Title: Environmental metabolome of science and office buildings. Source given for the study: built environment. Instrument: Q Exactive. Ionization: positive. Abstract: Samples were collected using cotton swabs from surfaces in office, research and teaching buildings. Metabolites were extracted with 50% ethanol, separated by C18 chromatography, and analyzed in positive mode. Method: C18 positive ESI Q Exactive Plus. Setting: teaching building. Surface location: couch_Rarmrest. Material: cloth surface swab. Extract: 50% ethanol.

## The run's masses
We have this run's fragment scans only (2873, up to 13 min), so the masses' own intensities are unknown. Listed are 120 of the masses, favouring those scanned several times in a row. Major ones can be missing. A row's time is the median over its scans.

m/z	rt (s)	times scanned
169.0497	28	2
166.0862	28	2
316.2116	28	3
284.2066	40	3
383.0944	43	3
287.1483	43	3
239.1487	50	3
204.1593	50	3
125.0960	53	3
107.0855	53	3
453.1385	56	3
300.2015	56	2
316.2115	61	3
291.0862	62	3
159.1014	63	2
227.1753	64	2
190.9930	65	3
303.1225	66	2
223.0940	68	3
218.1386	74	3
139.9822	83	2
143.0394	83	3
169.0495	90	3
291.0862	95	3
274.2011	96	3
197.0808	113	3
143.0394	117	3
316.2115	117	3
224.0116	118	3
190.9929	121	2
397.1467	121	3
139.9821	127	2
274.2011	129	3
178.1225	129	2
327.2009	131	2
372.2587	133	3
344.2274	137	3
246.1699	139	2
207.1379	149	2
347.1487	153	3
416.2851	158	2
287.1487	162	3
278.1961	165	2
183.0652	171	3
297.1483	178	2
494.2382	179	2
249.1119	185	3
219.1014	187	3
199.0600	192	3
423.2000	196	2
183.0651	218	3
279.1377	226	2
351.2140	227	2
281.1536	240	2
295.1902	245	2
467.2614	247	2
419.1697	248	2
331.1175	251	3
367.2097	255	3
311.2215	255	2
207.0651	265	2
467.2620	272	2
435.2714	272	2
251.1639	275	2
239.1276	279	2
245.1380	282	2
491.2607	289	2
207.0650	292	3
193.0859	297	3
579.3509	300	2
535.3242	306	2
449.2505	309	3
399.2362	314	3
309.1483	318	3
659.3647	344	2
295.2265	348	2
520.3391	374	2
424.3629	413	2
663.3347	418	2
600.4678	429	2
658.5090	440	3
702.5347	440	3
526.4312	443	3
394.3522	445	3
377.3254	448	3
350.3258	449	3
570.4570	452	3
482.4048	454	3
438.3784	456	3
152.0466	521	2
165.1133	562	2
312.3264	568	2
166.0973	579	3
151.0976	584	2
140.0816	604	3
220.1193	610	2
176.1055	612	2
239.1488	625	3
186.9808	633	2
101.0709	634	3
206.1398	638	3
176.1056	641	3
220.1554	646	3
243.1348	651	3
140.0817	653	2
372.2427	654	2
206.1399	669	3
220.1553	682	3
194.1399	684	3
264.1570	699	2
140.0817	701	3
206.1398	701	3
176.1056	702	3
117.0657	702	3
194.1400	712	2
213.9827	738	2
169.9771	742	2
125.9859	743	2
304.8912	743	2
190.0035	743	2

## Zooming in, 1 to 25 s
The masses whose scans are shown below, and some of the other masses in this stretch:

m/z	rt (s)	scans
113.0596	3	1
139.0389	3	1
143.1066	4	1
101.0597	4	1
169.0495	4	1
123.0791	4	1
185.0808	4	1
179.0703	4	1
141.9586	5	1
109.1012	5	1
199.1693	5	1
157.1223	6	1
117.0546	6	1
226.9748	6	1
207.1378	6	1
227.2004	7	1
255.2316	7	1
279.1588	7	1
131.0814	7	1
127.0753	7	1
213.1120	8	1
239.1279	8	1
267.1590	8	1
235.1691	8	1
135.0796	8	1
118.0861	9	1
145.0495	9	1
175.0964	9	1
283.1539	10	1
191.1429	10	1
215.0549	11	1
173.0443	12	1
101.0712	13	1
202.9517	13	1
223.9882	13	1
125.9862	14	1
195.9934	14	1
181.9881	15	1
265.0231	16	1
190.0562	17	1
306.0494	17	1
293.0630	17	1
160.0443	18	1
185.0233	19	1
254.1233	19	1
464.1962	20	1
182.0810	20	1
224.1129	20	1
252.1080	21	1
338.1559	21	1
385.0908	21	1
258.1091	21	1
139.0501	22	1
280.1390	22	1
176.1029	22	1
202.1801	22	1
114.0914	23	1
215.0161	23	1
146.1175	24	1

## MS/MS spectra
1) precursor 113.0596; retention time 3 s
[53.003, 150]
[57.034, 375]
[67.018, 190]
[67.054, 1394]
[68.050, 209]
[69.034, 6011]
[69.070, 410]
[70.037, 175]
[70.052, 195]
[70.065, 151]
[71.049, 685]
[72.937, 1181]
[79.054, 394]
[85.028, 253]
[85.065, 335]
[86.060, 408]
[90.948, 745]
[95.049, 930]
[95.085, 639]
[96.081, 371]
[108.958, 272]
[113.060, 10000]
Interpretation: Ion formula C6H9O2+; adduct and structure open. Estimated probability 1.00.
Candidates for C6H10O3 [M+H-H2O]+, with the chance of each:
- (Hydroxyethyl)methacrylate, C=C(C)C(=O)OCCO: 0.14
- none of these: 0.86
Peaks:
- 57.034: C3H5O+ loss of C3H4O
- 67.054: C5H7+ loss of CH2O2
- 69.034: C4H5O+ loss of C2H4O
- 69.070: C5H9+ loss of CO2
- 71.049: C4H7O+ loss of C2H2O
- 85.028: C4H5O2+ loss of C2H4
- 85.065: C5H9O+ loss of CO
- 95.049: C6H7O+ loss of H2O
- 113.060: C6H9O2+ (precursor)

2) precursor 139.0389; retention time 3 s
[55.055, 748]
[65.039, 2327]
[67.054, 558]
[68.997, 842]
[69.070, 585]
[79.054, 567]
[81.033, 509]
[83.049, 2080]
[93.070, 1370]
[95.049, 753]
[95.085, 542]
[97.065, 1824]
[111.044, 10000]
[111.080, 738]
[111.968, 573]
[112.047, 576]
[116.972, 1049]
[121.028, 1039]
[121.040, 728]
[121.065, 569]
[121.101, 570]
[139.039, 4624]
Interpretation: C7H7O3+; most likely C7H6O3 as [M+H]+. No structure assigned. Estimated probability 0.94.
Candidates for C7H6O3 [M+H]+, with the chance of each:
- COC1=CC(=O)C=CC1=O: 0.13
- 4-methoxycyclohexa-3,5-diene-1,2-dione, COC1=CC(=O)C(=O)C=C1: 0.09
- 3-methoxy-[1,2]benzoquinone, COC1=CC=CC(=O)C1=O: 0.07
- 2-hydroxy-5-methylcyclohexa-2,5-diene-1,4-dione, CC1=CC(=O)C(O)=CC1=O: 0.05
- 4-(hydroxymethyl)cyclohexa-3,5-diene-1,2-dione, O=C1C=CC(CO)=CC1=O: 0.04
- none of these: 0.62
Peaks:
- 55.055: C4H7+ loss of C3O3
- 65.039: C5H5+ loss of C2H2O3
- 67.054: C5H7+ loss of C2O3
- 68.997: C3HO2+ loss of C4H6O
- 81.033: C5H5O+ loss of C2H2O2
- 83.049: C5H7O+ loss of C2O2
- 95.049: C6H7O+ loss of CO2
- 111.044: C6H7O2+ loss of CO
- 121.028: C7H5O2+ loss of H2O
- 139.039: C7H7O3+ (precursor)

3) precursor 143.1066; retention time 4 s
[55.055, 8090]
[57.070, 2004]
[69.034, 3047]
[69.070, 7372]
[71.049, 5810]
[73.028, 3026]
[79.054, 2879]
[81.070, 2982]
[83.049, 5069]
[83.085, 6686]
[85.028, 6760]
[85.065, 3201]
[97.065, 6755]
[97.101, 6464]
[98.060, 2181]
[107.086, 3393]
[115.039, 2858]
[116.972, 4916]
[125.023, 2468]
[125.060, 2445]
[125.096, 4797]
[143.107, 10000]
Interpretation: Ion formula C8H15O2+; adduct and structure open. Estimated probability 1.00.
Peaks:
- 55.055: C4H7+ loss of C4H8O2
- 57.070: C4H9+ loss of C4H6O2
- 69.034: C4H5O+ loss of C4H10O
- 69.070: C5H9+ loss of C3H6O2
- 71.049: C4H7O+ loss of C4H8O
- 73.028: C3H5O2+ loss of C5H10
- 79.054: C6H7+
- 81.070: C6H9+ loss of C2H6O2
- 83.049: C5H7O+ loss of C3H8O
- 83.085: C6H11+ loss of C2H4O2
- 85.028: C4H5O2+ loss of C4H10
- 85.065: C5H9O+ loss of C3H6O
- 97.065: C6H9O+ loss of C2H6O
- 97.101: C7H13+ loss of CH2O2
- 107.086: C8H11+ loss of 2 H2O
- 125.096: C8H13O+ loss of H2O
- 143.107: C8H15O2+ (precursor)

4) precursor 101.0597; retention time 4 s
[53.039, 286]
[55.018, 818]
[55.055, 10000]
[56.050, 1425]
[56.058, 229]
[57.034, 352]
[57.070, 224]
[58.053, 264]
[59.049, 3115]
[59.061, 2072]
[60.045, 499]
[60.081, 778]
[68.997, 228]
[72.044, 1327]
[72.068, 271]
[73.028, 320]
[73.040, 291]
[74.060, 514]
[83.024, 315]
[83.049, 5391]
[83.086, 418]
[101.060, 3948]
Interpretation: Likely 5-valerolactone, O=C1CCCCO1 or a close isomer (C5H8O2, [M+H]+). Estimated probability 0.73. Likely class: Lactones.
Candidates for C5H8O2 [M+H]+, with the chance of each:
- 5-valerolactone, O=C1CCCCO1: 0.49
- Gamma-Valerolactone, CC1CCC(=O)O1: 0.04
- none of these: 0.47
Peaks:
- 55.018: C3H3O+ loss of C2H6O
- 55.055: C4H7+ loss of CH2O2
- 59.049: C3H7O+ loss of C2H2O
- 83.049: C5H7O+ loss of H2O
- 101.060: C5H9O2+ (precursor)

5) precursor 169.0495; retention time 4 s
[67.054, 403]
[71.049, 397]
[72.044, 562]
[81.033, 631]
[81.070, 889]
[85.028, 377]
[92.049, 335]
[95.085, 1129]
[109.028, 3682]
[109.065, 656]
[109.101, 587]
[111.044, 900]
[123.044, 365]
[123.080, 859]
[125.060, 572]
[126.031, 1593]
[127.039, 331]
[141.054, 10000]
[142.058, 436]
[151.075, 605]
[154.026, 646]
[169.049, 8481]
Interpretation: C8H9O4+; most likely C8H8O4 as [M+H]+. No structure assigned. Estimated probability 0.95.
Candidates for C8H8O4 [M+H]+, with the chance of each:
- 2,6-Dimethoxyquinone, COC1=CC(=O)C=C(OC)C1=O: 0.16
- 2,5-Dimethoxy-1,4-benzoquinone, COC1=CC(=O)C(OC)=CC1=O: 0.10
- 4,5-dimethoxycyclohexa-3,5-diene-1,2-dione, COC1=CC(=O)C(=O)C=C1OC: 0.04
- 3,5-dimethoxycyclohexa-3,5-diene-1,2-dione, COC1=CC(=O)C(=O)C(OC)=C1: 0.04
- none of these: 0.66
Peaks:
- 67.054: C5H7+
- 81.033: C5H5O+ loss of C3H4O3
- 81.070: C6H9+ loss of C2O4
- 109.028: C6H5O2+ loss of C2H4O2
- 111.044: C6H7O2+ loss of C2H2O2
- 125.060: C7H9O2+ loss of CO2
- 126.031: C6H6O3+•
- 141.054: C7H9O3+ loss of CO
- 169.049: C8H9O4+ (precursor)

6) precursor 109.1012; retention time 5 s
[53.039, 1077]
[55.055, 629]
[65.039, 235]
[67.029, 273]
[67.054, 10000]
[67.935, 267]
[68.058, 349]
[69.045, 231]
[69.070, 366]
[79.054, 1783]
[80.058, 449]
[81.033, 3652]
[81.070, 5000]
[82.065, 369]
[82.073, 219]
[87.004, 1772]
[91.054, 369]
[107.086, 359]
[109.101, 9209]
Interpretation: Ion formula C8H13+; adduct and structure open. Estimated probability 1.00.
Peaks:
- 53.039: C4H5+ loss of C4H8
- 55.055: C4H7+ loss of C4H6
- 67.054: C5H7+ loss of C3H6
- 79.054: C6H7+ loss of C2H6
- 81.070: C6H9+ loss of C2H4
- 109.101: C8H13+ (precursor)

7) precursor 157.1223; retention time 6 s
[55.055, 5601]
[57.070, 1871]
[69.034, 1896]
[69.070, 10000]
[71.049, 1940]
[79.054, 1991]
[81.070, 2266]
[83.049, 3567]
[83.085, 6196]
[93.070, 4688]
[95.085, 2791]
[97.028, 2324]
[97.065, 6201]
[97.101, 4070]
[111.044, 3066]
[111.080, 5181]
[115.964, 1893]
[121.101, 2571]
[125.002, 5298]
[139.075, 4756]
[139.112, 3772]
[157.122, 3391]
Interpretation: C9H17O2+; most likely C9H16O2 as [M+H]+. No structure assigned. Estimated probability 0.93. Likely class: Lactones.
Candidates for C9H16O2 [M+H]+, with the chance of each:
- Hept-trans-2-en-1-yl acetate, CCCCC=CCOC(C)=O: 0.07
- hex-2-en-1-yl propanoate, CCCC=CCOC(=O)CC: 0.06
- Delta-nonalactone, CCCCC1CCCC(=O)O1: 0.04
- Allyl hexanoate, C=CCOC(=O)CCCCC: 0.03
- none of these: 0.80
Peaks:
- 55.055: C4H7+
- 57.070: C4H9+
- 69.034: C4H5O+ loss of C5H12O
- 69.070: C5H9+ loss of C4H8O2
- 71.049: C4H7O+ loss of C5H10O
- 79.054: C6H7+
- 81.070: C6H9+ loss of C3H8O2
- 83.049: C5H7O+ loss of C4H10O
- 83.085: C6H11+ loss of C3H6O2
- 93.070: C7H9+
- 95.085: C7H11+ loss of C2H6O2
- 97.065: C6H9O+ loss of C3H8O
- 97.101: C7H13+ loss of C2H4O2
- 111.080: C7H11O+ loss of C2H6O
- 121.101: C9H13+ loss of 2 H2O
- 139.112: C9H15O+ loss of H2O
- 157.122: C9H17O2+ (precursor)

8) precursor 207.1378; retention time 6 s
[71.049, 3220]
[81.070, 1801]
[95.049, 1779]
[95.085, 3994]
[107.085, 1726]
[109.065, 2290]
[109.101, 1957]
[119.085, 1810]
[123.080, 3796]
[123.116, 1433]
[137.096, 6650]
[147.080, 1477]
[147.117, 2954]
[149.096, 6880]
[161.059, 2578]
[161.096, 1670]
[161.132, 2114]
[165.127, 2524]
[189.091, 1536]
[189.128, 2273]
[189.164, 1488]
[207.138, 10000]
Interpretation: Ion formula C13H19O2+; adduct and structure open. Estimated probability 0.99.
Candidates for C13H18O2 [M+H]+, with the chance of each:
- 4-Oxo-b-ionone, CC(=O)C=CC1=C(C)C(=O)CCC1(C)C: 0.11
- 3,5,5-trimethyl-4-(3-oxobutylidene)cyclohex-2-en-1-one, CC(=O)CC=C1C(C)=CC(=O)CC1(C)C: 0.03
- none of these: 0.86
Peaks:
- 71.049: C4H7O+
- 81.070: C6H9+
- 95.049: C6H7O+
- 95.085: C7H11+
- 107.085: C8H11+
- 109.065: C7H9O+ loss of C6H10O
- 109.101: C8H13+ loss of C5H6O2
- 119.085: C9H11+ loss of C4H8O2
- 123.080: C8H11O+ loss of C5H8O
- 123.116: C9H15+ loss of C4H4O2
- 137.096: C9H13O+ loss of C4H6O
- 147.080: C10H11O+ loss of C3H8O
- 147.117: C11H15+ loss of C2H4O2
- 149.096: C10H13O+ loss of C3H6O
- 161.096: C11H13O+ loss of C2H6O
- 161.132: C12H17+ loss of CH2O2
- 165.127: C11H17O+ loss of C2H2O
- 189.128: C13H17O+ loss of H2O
- 207.138: C13H19O2+ (precursor)

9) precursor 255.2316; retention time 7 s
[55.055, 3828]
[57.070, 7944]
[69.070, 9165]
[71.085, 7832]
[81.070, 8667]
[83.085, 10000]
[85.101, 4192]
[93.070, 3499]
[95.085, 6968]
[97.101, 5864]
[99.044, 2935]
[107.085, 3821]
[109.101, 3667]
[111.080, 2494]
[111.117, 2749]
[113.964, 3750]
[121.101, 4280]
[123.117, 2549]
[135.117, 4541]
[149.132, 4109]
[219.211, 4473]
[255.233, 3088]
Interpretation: Ion formula C16H31O2+; adduct and structure open. Estimated probability 1.00. Likely class: Fatty Acyls.
Peaks:
- 55.055: C4H7+
- 57.070: C4H9+
- 69.070: C5H9+
- 71.085: C5H11+
- 81.070: C6H9+
- 83.085: C6H11+
- 85.101: C6H13+
- 93.070: C7H9+
- 95.085: C7H11+
- 97.101: C7H13+
- 99.044: C5H7O2+
- 107.085: C8H11+
- 109.101: C8H13+
- 111.080: C7H11O+
- 111.117: C8H15+
- 121.101: C9H13+
- 123.117: C9H15+
- 135.117: C10H15+
- 219.211: C16H27+ loss of 2 H2O
- 255.233: C16H31O2+ (precursor)

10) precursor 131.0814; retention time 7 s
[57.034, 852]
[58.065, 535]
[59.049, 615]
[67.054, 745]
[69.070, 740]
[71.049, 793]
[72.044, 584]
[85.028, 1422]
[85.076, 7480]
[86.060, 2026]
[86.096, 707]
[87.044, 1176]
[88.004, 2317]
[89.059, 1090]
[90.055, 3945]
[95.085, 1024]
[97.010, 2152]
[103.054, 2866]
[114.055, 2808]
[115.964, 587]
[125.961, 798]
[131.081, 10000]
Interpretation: Ion formula C5H11N2O2+; adduct and structure open. Estimated probability 1.00.
Peaks:
- 57.034: C3H5O+ loss of C2H6N2O
- 58.065: C3H8N+ loss of C2H3NO2
- 59.049: C3H7O+ loss of C2H4N2O
- 71.049: C4H7O+ loss of CH4N2O
- 72.044: C3H6NO+ loss of C2H5NO
- 85.028: C4H5O2+ loss of CH6N2
- 85.076: C4H9N2+ loss of CH2O2
- 86.060: C4H8NO+ loss of CH3NO
- 87.044: C4H7O2+ loss of CH4N2
- 89.059: C4H9O2+ loss of CH2N2
- 90.055: C3H8NO2+ loss of C2H3N
- 114.055: C5H8NO2+ loss of NH3
- 131.081: C5H11N2O2+ (precursor)

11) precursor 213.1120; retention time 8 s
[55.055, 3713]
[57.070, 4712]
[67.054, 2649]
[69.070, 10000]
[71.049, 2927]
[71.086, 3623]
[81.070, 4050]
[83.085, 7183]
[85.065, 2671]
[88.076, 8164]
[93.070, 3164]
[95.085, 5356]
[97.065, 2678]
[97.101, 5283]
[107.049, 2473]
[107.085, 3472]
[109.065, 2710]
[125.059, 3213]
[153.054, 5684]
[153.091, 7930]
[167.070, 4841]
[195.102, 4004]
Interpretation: C11H17O4+; most likely C11H16O4 as [M+H]+. No structure assigned. Estimated probability 0.93.
Peaks:
- 55.055: C4H7+
- 57.070: C4H9+
- 67.054: C5H7+
- 69.070: C5H9+
- 71.049: C4H7O+
- 71.086: C5H11+
- 81.070: C6H9+
- 83.085: C6H11+
- 85.065: C5H9O+
- 93.070: C7H9+
- 95.085: C7H11+
- 97.065: C6H9O+
- 97.101: C7H13+
- 107.049: C7H7O+
- 107.085: C8H11+
- 109.065: C7H9O+
- 125.059: C7H9O2+ loss of C4H8O2
- 153.054: C8H9O3+ loss of C3H8O
- 153.091: C9H13O2+ loss of C2H4O2
- 167.070: C9H11O3+ loss of C2H6O
- 195.102: C11H15O3+ loss of H2O

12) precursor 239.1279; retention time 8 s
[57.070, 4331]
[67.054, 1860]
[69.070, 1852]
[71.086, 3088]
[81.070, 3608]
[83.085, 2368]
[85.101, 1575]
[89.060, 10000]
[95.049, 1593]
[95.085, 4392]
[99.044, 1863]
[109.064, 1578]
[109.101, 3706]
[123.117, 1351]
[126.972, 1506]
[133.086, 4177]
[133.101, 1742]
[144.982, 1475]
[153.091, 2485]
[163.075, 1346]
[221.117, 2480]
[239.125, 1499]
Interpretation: C13H19O4+; most likely C13H18O4 as [M+H]+. No structure assigned. Estimated probability 0.93.
Peaks:
- 57.070: C4H9+
- 67.054: C5H7+
- 69.070: C5H9+
- 71.086: C5H11+
- 81.070: C6H9+
- 83.085: C6H11+
- 85.101: C6H13+
- 89.060: C4H9O2+
- 95.049: C6H7O+
- 95.085: C7H11+
- 99.044: C5H7O2+
- 109.064: C7H9O+
- 109.101: C8H13+
- 123.117: C9H15+
- 133.086: C6H13O3+
- 133.101: C10H13+
- 153.091: C9H13O2+ loss of C4H6O2
- 163.075: C10H11O2+ loss of C3H8O2
- 221.117: C13H17O3+ loss of H2O
- 239.125: C13H19O4+ (precursor)

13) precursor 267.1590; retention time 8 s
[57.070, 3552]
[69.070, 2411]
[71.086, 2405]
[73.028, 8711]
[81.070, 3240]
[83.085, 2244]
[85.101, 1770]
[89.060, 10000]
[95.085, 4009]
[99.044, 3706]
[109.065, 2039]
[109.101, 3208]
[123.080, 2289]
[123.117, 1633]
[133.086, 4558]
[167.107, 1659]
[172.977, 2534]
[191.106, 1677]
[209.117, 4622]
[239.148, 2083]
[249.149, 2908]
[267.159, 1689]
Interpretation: Ion formula C15H23O4+; adduct and structure open. Estimated probability 0.99.
Peaks:
- 57.070: C4H9+
- 69.070: C5H9+
- 71.086: C5H11+
- 73.028: C3H5O2+
- 81.070: C6H9+
- 83.085: C6H11+
- 85.101: C6H13+
- 95.085: C7H11+
- 99.044: C5H7O2+
- 109.065: C7H9O+
- 109.101: C8H13+
- 123.080: C8H11O+
- 123.117: C9H15+
- 167.107: C10H15O2+
- 191.106: C12H15O2+ loss of C3H8O2
- 209.117: C12H17O3+ loss of C3H6O
- 249.149: C15H21O3+ loss of H2O
- 267.159: C15H23O4+ (precursor)

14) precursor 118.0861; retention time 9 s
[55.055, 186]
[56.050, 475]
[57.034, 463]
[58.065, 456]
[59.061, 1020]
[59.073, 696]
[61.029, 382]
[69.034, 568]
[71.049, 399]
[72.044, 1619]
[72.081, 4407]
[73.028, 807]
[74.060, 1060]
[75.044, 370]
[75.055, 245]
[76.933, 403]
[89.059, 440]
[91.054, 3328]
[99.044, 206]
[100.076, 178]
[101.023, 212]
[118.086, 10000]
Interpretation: Elutes with scan 4, and the two masses fit one molecule, C5H8O2, as [M+H]+ there and [M+NH4]+ here. That would make the ion C5H12NO2+.
Peaks:
- 55.055: C4H7+ loss of CH5NO2
- 56.050: C3H6N+ loss of C2H6O2
- 57.034: C3H5O+ loss of C2H7NO
- 58.065: C3H8N+ loss of C2H4O2
- 61.029: C2H5O2+ loss of C3H7N
- 69.034: C4H5O+
- 71.049: C4H7O+ loss of CH5NO
- 72.044: C3H6NO+ loss of C2H6O
- 72.081: C4H10N+ loss of CH2O2
- 73.028: C3H5O2+ loss of C2H7N
- 74.060: C3H8NO+ loss of C2H4O
- 75.044: C3H7O2+ loss of C2H5N
- 89.059: C4H9O2+ loss of CH3N
- 100.076: C5H10NO+ loss of H2O
- 118.086: C5H12NO2+ (precursor)

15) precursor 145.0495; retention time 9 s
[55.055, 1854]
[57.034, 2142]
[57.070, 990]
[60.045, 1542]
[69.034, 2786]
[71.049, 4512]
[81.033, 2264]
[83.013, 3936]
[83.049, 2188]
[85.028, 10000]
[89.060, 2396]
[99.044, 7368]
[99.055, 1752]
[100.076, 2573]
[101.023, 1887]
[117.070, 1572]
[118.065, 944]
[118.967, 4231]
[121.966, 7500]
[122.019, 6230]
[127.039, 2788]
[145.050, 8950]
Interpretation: Ion formula C6H9O4+; adduct and structure open. Estimated probability 1.00.
Peaks:
- 55.055: C4H7+ loss of C2H2O4
- 57.034: C3H5O+ loss of C3H4O3
- 57.070: C4H9+ loss of C2O4
- 69.034: C4H5O+ loss of C2H4O3
- 71.049: C4H7O+ loss of C2H2O3
- 81.033: C5H5O+ loss of CH2O2 + H2O
- 83.013: C4H3O2+ loss of C2H6O2
- 83.049: C5H7O+ loss of CH2O3
- 85.028: C4H5O2+ loss of C2H4O2
- 89.060: C4H9O2+ loss of C2O2
- 99.044: C5H7O2+ loss of CH2O2
- 101.023: C4H5O3+ loss of C2H4O
- 127.039: C6H7O3+ loss of H2O
- 145.050: C6H9O4+ (precursor)

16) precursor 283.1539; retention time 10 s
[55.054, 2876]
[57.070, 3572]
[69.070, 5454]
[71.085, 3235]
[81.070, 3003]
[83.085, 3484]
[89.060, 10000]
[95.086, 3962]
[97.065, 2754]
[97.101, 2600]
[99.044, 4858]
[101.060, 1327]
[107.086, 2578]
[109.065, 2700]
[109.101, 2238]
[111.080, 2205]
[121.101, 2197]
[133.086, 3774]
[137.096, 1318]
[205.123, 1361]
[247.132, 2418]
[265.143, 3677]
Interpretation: Ion formula C15H23O5+; adduct and structure open. Estimated probability 0.99.
Peaks:
- 55.054: C4H7+
- 57.070: C4H9+
- 69.070: C5H9+
- 71.085: C5H11+
- 81.070: C6H9+
- 83.085: C6H11+
- 89.060: C4H9O2+
- 95.086: C7H11+
- 97.065: C6H9O+
- 97.101: C7H13+
- 99.044: C5H7O2+
- 101.060: C5H9O2+
- 107.086: C8H11+
- 109.065: C7H9O+
- 109.101: C8H13+
- 111.080: C7H11O+
- 121.101: C9H13+
- 133.086: C6H13O3+
- 137.096: C9H13O+
- 205.123: C13H17O2+ loss of C2H6O3
- 247.132: C15H19O3+ loss of 2 H2O
- 265.143: C15H21O4+ loss of H2O

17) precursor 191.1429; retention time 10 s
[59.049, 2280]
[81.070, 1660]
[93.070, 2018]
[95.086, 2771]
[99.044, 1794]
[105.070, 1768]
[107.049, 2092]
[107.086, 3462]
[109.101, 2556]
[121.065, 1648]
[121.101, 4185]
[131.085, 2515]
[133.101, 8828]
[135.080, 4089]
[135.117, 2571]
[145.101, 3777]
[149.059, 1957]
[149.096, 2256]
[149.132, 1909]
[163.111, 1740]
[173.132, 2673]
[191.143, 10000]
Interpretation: Ion formula C13H19O+; adduct and structure open. Estimated probability 1.00.
Peaks:
- 59.049: C3H7O+
- 81.070: C6H9+
- 93.070: C7H9+ loss of C6H10O
- 95.086: C7H11+ loss of C6H8O
- 105.070: C8H9+ loss of C5H10O
- 107.049: C7H7O+ loss of C6H12
- 107.086: C8H11+ loss of C5H8O
- 109.101: C8H13+ loss of C5H6O
- 121.065: C8H9O+ loss of C5H10
- 121.101: C9H13+ loss of C4H6O
- 131.085: C10H11+ loss of C3H8O
- 133.101: C10H13+ loss of C3H6O
- 135.080: C9H11O+ loss of C4H8
- 135.117: C10H15+ loss of C3H4O
- 145.101: C11H13+ loss of C2H6O
- 149.096: C10H13O+ loss of C3H6
- 149.132: C11H17+ loss of C2H2O
- 163.111: C11H15O+ loss of C2H4
- 173.132: C13H17+ loss of H2O
- 191.143: C13H19O+ (precursor)

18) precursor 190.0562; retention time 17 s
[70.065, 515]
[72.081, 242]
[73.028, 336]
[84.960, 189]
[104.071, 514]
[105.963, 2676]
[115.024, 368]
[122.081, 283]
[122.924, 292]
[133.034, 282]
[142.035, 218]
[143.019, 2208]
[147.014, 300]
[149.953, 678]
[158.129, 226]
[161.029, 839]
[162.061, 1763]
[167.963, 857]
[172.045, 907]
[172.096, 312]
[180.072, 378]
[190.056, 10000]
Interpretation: [M+H]+ of C6H12N3PS; best candidate, uncertain: thiotepa, S=P(N1CC1)(N1CC1)N1CC1.

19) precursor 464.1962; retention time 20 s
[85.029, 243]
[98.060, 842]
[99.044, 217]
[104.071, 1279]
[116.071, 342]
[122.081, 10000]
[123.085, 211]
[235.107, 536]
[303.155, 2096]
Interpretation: Fragments with one fitting formula: 122.081 C4H12NO3+, 104.071 C4H10NO2+, 98.060 C5H8NO+.

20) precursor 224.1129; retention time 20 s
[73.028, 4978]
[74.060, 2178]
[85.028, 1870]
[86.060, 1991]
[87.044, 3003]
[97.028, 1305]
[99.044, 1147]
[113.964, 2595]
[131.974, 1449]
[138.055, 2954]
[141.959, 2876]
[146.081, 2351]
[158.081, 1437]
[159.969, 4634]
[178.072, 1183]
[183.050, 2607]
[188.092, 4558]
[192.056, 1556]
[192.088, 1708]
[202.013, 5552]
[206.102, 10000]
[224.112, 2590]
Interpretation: C8H18NO6+; most likely C8H17NO6 as [M+H]+. No structure assigned. Estimated probability 0.96.
Peaks:
- 73.028: C3H5O2+
- 74.060: C3H8NO+
- 85.028: C4H5O2+
- 86.060: C4H8NO+
- 87.044: C4H7O2+
- 97.028: C5H5O2+
- 99.044: C5H7O2+
- 138.055: C7H8NO2+
- 146.081: C6H12NO3+ loss of C2H6O3
- 158.081: C7H12NO3+
- 188.092: C8H14NO4+ loss of 2 H2O
- 206.102: C8H16NO5+ loss of H2O
- 224.112: C8H18NO6+ (precursor)

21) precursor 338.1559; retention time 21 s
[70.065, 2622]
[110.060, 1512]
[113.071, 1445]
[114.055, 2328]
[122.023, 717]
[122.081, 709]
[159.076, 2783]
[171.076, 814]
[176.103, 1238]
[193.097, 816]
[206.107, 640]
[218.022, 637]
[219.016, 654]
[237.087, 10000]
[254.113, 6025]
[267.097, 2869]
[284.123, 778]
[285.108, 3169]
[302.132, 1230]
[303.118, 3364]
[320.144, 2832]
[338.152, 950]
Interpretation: C12H24N3O8+; most likely C12H23N3O8 as [M+H]+. No structure assigned. Estimated probability 0.99. Likely class: Carboxylic acids and derivatives.
Candidates for C12H23N3O8 [M+H]+, with the chance of each:
- NC(=O)NCCCC(NCC(=O)C(O)C(O)C(O)CO)C(=O)O (in silico): 0.12
- NC(=O)NCCCC(NCC1(O)OC(CO)C(O)C1O)C(=O)O (in silico): 0.03
- none of these: 0.85
Peaks:
- 70.065: C4H8N+
- 110.060: C6H8NO+
- 113.071: C5H9N2O+
- 114.055: C5H8NO2+
- 122.023: C6H4NO2+
- 122.081: C4H12NO3+
- 159.076: C6H11N2O3+
- 171.076: C7H11N2O3+
- 176.103: C6H14N3O3+
- 193.097: C10H13N2O2+
- 237.087: C11H13N2O4+
- 254.113: C11H16N3O4+
- 267.097: C12H15N2O5+
- 284.123: C12H18N3O5+ loss of 3 H2O
- 285.108: C12H17N2O6+ loss of 2 H2O + NH3
- 303.118: C12H19N2O7+ loss of H2O + NH3
- 320.144: C12H22N3O7+ loss of H2O
- 338.152: C12H24N3O8+ (precursor)

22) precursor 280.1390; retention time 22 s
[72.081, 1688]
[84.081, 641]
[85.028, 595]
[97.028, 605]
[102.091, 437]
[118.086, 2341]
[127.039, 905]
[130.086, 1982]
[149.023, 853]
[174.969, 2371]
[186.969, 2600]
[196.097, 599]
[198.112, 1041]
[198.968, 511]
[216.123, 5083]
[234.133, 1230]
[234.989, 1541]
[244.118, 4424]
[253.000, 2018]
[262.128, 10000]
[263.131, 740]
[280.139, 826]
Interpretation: C11H22NO7+; most likely C11H21NO7 as [M+H]+. No structure assigned. Estimated probability 0.96. Likely class: Carboxylic acids and derivatives.
Candidates for C11H21NO7 [M+H]+, with the chance of each:
- N-(1-Deoxy-1-fructosyl)valine, CC(C)C(NCC1(O)OC(CO)C(O)C1O)C(=O)O: 0.15
- CC(C)C(NCC(=O)C(O)C(O)C(O)CO)C(=O)O: 0.08
- N-(1-deoxy-fructopyranos-1-yl)-valine betaine, CC(C)C(NCC1(O)OCC(O)C(O)C1O)C(=O)O: 0.07
- none of these: 0.70
Peaks:
- 72.081: C4H10N+
- 84.081: C5H10N+
- 85.028: C4H5O2+
- 97.028: C5H5O2+
- 102.091: C5H12NO+
- 118.086: C5H12NO2+
- 127.039: C6H7O3+
- 130.086: C6H12NO2+
- 149.023: C8H5O3+
- 196.097: C10H14NO3+
- 198.112: C10H16NO3+
- 216.123: C10H18NO4+ loss of CH2O2 + H2O
- 234.133: C10H20NO5+ loss of CH2O2
- 244.118: C11H18NO5+ loss of 2 H2O
- 262.128: C11H20NO6+ loss of H2O
- 280.139: C11H22NO7+ (precursor)

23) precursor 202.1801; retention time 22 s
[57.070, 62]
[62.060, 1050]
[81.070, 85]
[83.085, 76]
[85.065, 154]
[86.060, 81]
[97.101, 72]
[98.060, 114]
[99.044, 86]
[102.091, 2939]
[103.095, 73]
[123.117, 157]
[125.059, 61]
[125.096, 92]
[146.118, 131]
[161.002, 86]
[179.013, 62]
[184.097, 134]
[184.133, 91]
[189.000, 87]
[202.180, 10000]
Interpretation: 4-Hydroxy-1-(2-hydroxyethyl)-2,2,6,6-tetramethylpiperidine, C11H23NO2, [M+H]+, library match (level 2). SMILES CC1(C)CC(O)CC(C)(C)N1CCO.
Peaks:
- 62.060: C2H8NO+
- 81.070: C6H9+
- 83.085: C6H11+
- 85.065: C5H9O+
- 102.091: C5H12NO+
- 123.117: C9H15+
- 146.118: C7H16NO2+ loss of C4H8
- 202.180: C11H24NO2+ (precursor)

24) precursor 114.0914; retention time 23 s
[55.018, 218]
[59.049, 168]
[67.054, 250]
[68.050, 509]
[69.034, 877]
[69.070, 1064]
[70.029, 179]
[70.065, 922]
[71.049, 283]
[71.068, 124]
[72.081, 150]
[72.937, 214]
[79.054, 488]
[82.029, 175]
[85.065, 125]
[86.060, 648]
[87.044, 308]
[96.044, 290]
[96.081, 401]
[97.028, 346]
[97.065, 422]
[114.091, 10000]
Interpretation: Ion formula C6H12NO+; adduct and structure open. Estimated probability 1.00.
Peaks:
- 55.018: C3H3O+ loss of C3H9N
- 59.049: C3H7O+ loss of C3H5N
- 67.054: C5H7+ loss of CH5NO
- 68.050: C4H6N+ loss of C2H6O
- 69.034: C4H5O+ loss of C2H7N
- 69.070: C5H9+ loss of CH3NO
- 70.029: C3H4NO+ loss of C3H8
- 70.065: C4H8N+ loss of C2H4O
- 71.049: C4H7O+ loss of C2H5N
- 72.081: C4H10N+ loss of C2H2O
- 79.054: C6H7+ loss of H2O + NH3
- 85.065: C5H9O+ loss of CH3N
- 86.060: C4H8NO+ loss of C2H4
- 96.081: C6H10N+ loss of H2O
- 97.065: C6H9O+ loss of NH3
- 114.091: C6H12NO+ (precursor)

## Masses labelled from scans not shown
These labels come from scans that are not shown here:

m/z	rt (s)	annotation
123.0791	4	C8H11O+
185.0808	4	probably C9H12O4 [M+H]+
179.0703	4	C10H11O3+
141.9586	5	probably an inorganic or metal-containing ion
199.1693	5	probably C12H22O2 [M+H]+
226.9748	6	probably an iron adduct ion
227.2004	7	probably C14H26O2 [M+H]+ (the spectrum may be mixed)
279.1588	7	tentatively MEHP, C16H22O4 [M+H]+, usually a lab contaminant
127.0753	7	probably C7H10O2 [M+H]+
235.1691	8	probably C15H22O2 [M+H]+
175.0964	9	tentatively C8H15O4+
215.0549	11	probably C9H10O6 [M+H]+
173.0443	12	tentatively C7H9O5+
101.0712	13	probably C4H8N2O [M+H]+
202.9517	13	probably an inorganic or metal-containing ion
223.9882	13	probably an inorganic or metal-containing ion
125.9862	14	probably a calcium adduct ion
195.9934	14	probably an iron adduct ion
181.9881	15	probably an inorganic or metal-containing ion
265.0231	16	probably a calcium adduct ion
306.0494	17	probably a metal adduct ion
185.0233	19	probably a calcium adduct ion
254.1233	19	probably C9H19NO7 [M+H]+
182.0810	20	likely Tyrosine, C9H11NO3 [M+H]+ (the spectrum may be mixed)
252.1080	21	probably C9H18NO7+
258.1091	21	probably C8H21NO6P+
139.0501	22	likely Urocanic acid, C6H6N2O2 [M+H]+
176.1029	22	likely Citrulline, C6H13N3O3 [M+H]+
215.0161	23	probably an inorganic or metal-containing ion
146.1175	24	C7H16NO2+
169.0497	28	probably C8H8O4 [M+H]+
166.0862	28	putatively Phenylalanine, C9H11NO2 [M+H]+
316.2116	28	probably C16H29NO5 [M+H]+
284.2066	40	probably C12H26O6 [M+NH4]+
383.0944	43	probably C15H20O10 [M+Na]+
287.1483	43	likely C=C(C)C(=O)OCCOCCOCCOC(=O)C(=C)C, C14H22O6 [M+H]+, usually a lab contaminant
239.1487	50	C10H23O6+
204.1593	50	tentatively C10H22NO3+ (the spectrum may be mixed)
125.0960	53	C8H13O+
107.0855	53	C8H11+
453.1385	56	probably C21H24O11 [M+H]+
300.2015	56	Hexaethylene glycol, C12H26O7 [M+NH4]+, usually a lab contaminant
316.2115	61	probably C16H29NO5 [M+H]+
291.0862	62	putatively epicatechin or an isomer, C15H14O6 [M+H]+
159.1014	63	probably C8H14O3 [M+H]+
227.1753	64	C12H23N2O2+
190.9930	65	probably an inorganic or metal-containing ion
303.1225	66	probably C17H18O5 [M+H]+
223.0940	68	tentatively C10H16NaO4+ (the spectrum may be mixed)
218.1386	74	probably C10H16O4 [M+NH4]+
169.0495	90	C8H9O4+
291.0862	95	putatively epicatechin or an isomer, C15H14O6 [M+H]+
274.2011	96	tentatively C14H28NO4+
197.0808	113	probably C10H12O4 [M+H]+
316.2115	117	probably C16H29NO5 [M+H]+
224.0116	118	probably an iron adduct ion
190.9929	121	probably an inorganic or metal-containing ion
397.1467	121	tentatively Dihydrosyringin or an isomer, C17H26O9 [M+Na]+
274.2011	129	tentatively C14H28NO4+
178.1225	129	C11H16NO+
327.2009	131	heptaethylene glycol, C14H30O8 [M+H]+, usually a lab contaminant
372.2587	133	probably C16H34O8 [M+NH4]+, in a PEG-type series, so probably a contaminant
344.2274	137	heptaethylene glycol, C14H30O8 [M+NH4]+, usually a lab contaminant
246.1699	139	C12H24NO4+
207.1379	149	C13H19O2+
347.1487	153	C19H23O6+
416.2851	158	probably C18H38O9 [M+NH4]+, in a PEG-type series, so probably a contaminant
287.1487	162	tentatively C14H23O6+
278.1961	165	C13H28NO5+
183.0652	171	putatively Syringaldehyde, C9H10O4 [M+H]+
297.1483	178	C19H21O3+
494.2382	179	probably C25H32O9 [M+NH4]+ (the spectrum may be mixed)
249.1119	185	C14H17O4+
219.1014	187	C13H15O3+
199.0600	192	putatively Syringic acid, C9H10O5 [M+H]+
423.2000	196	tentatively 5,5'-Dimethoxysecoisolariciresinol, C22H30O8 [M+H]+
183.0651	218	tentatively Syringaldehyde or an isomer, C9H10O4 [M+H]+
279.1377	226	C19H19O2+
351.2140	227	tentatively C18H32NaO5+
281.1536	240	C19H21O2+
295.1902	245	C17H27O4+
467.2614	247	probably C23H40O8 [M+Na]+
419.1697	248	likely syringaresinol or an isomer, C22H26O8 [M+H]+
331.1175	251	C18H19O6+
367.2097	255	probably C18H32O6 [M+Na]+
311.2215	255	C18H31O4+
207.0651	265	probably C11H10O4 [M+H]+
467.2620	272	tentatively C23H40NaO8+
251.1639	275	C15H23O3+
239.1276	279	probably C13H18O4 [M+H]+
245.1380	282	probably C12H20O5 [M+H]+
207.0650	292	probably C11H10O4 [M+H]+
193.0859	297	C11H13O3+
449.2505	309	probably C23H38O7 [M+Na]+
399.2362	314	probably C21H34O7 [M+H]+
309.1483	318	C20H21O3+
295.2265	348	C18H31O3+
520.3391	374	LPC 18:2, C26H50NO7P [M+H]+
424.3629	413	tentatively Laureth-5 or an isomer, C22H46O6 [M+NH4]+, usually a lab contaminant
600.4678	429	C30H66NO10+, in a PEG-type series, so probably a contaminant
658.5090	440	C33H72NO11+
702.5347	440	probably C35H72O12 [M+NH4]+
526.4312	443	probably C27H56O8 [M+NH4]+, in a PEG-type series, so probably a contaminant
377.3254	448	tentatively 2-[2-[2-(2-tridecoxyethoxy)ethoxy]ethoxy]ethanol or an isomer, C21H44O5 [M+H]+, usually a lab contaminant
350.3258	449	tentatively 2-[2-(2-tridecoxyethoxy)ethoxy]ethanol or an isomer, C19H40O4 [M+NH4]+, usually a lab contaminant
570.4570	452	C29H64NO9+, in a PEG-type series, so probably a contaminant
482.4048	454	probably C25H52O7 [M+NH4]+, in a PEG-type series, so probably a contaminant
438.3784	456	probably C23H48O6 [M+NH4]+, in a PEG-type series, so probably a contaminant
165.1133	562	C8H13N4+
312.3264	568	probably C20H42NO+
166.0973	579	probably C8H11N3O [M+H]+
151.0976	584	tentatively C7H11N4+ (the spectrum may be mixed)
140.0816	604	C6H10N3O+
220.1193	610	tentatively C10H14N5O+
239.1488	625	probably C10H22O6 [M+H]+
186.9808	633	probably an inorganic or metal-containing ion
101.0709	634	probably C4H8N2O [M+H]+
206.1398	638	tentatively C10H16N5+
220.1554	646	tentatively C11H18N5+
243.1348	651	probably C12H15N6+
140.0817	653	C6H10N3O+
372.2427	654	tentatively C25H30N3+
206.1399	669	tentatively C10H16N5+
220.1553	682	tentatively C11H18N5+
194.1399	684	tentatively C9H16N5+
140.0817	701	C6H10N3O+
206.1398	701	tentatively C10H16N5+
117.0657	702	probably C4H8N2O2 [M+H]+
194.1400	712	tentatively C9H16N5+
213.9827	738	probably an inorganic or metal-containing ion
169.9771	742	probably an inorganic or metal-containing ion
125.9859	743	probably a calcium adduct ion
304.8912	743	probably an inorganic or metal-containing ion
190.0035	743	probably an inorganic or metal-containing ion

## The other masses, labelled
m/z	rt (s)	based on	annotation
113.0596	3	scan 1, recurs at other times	C6H9O2+ (perhaps background, or a peak's tail)
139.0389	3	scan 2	probably C7H6O3 [M+H]+
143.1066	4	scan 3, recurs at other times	C8H15O2+ (perhaps background, or a peak's tail)
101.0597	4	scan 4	likely 5-valerolactone or an isomer, C5H8O2 [M+H]+
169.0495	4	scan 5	probably C8H8O4 [M+H]+
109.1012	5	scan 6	C8H13+
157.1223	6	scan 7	probably C9H16O2 [M+H]+
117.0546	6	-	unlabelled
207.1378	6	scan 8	C13H19O2+
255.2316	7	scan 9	C16H31O2+
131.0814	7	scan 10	C5H11N2O2+
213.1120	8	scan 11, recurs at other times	probably C11H16O4 [M+H]+ (perhaps background, or a peak's tail)
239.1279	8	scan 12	probably C13H18O4 [M+H]+
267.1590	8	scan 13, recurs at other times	C15H23O4+ (perhaps background, or a peak's tail)
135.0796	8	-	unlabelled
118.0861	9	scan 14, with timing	probably [M+NH4]+ of the molecule that gives 101.0597 (likely 5-valerolactone or an isomer)
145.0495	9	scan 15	C6H9O4+
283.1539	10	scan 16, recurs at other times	C15H23O5+ (perhaps background, or a peak's tail)
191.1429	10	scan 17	C13H19O+
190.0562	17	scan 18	tentatively thiotepa, C6H12N3PS [M+H]+
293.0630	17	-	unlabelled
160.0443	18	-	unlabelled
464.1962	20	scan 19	unlabelled
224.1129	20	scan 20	probably C8H17NO6 [M+H]+
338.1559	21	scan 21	probably C12H23N3O8 [M+H]+
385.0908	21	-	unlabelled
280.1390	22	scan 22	probably C11H21NO7 [M+H]+
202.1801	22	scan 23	putatively 4-Hydroxy-1-(2-hydroxyethyl)-2,2,6,6-tetramethylpiperidine, C11H23NO2 [M+H]+, usually a lab contaminant
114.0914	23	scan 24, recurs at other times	C6H12NO+ (perhaps background, or a peak's tail)
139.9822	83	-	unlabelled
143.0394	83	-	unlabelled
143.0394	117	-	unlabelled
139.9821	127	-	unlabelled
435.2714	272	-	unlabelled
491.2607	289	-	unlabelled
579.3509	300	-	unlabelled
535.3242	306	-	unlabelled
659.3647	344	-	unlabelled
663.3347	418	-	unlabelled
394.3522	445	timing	probably [M+NH4]+ of the molecule that gives 377.3254 (C21H44O5), usually a lab contaminant
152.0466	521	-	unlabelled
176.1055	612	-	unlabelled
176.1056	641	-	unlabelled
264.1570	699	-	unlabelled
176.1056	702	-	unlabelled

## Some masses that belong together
- At 4 s, 2 masses probably come from one molecule, likely 5-valerolactone or an isomer (C5H8O2): 101.0597 [M+H]+ and 118.0861 [M+NH4]+.
- At 448 s, 2 masses probably come from one molecule, tentatively 2-[2-[2-(2-tridecoxyethoxy)ethoxy]ethoxy]ethanol or an isomer (C21H44O5), usually a lab contaminant: 377.3254 [M+H]+ and 394.3522 [M+NH4]+.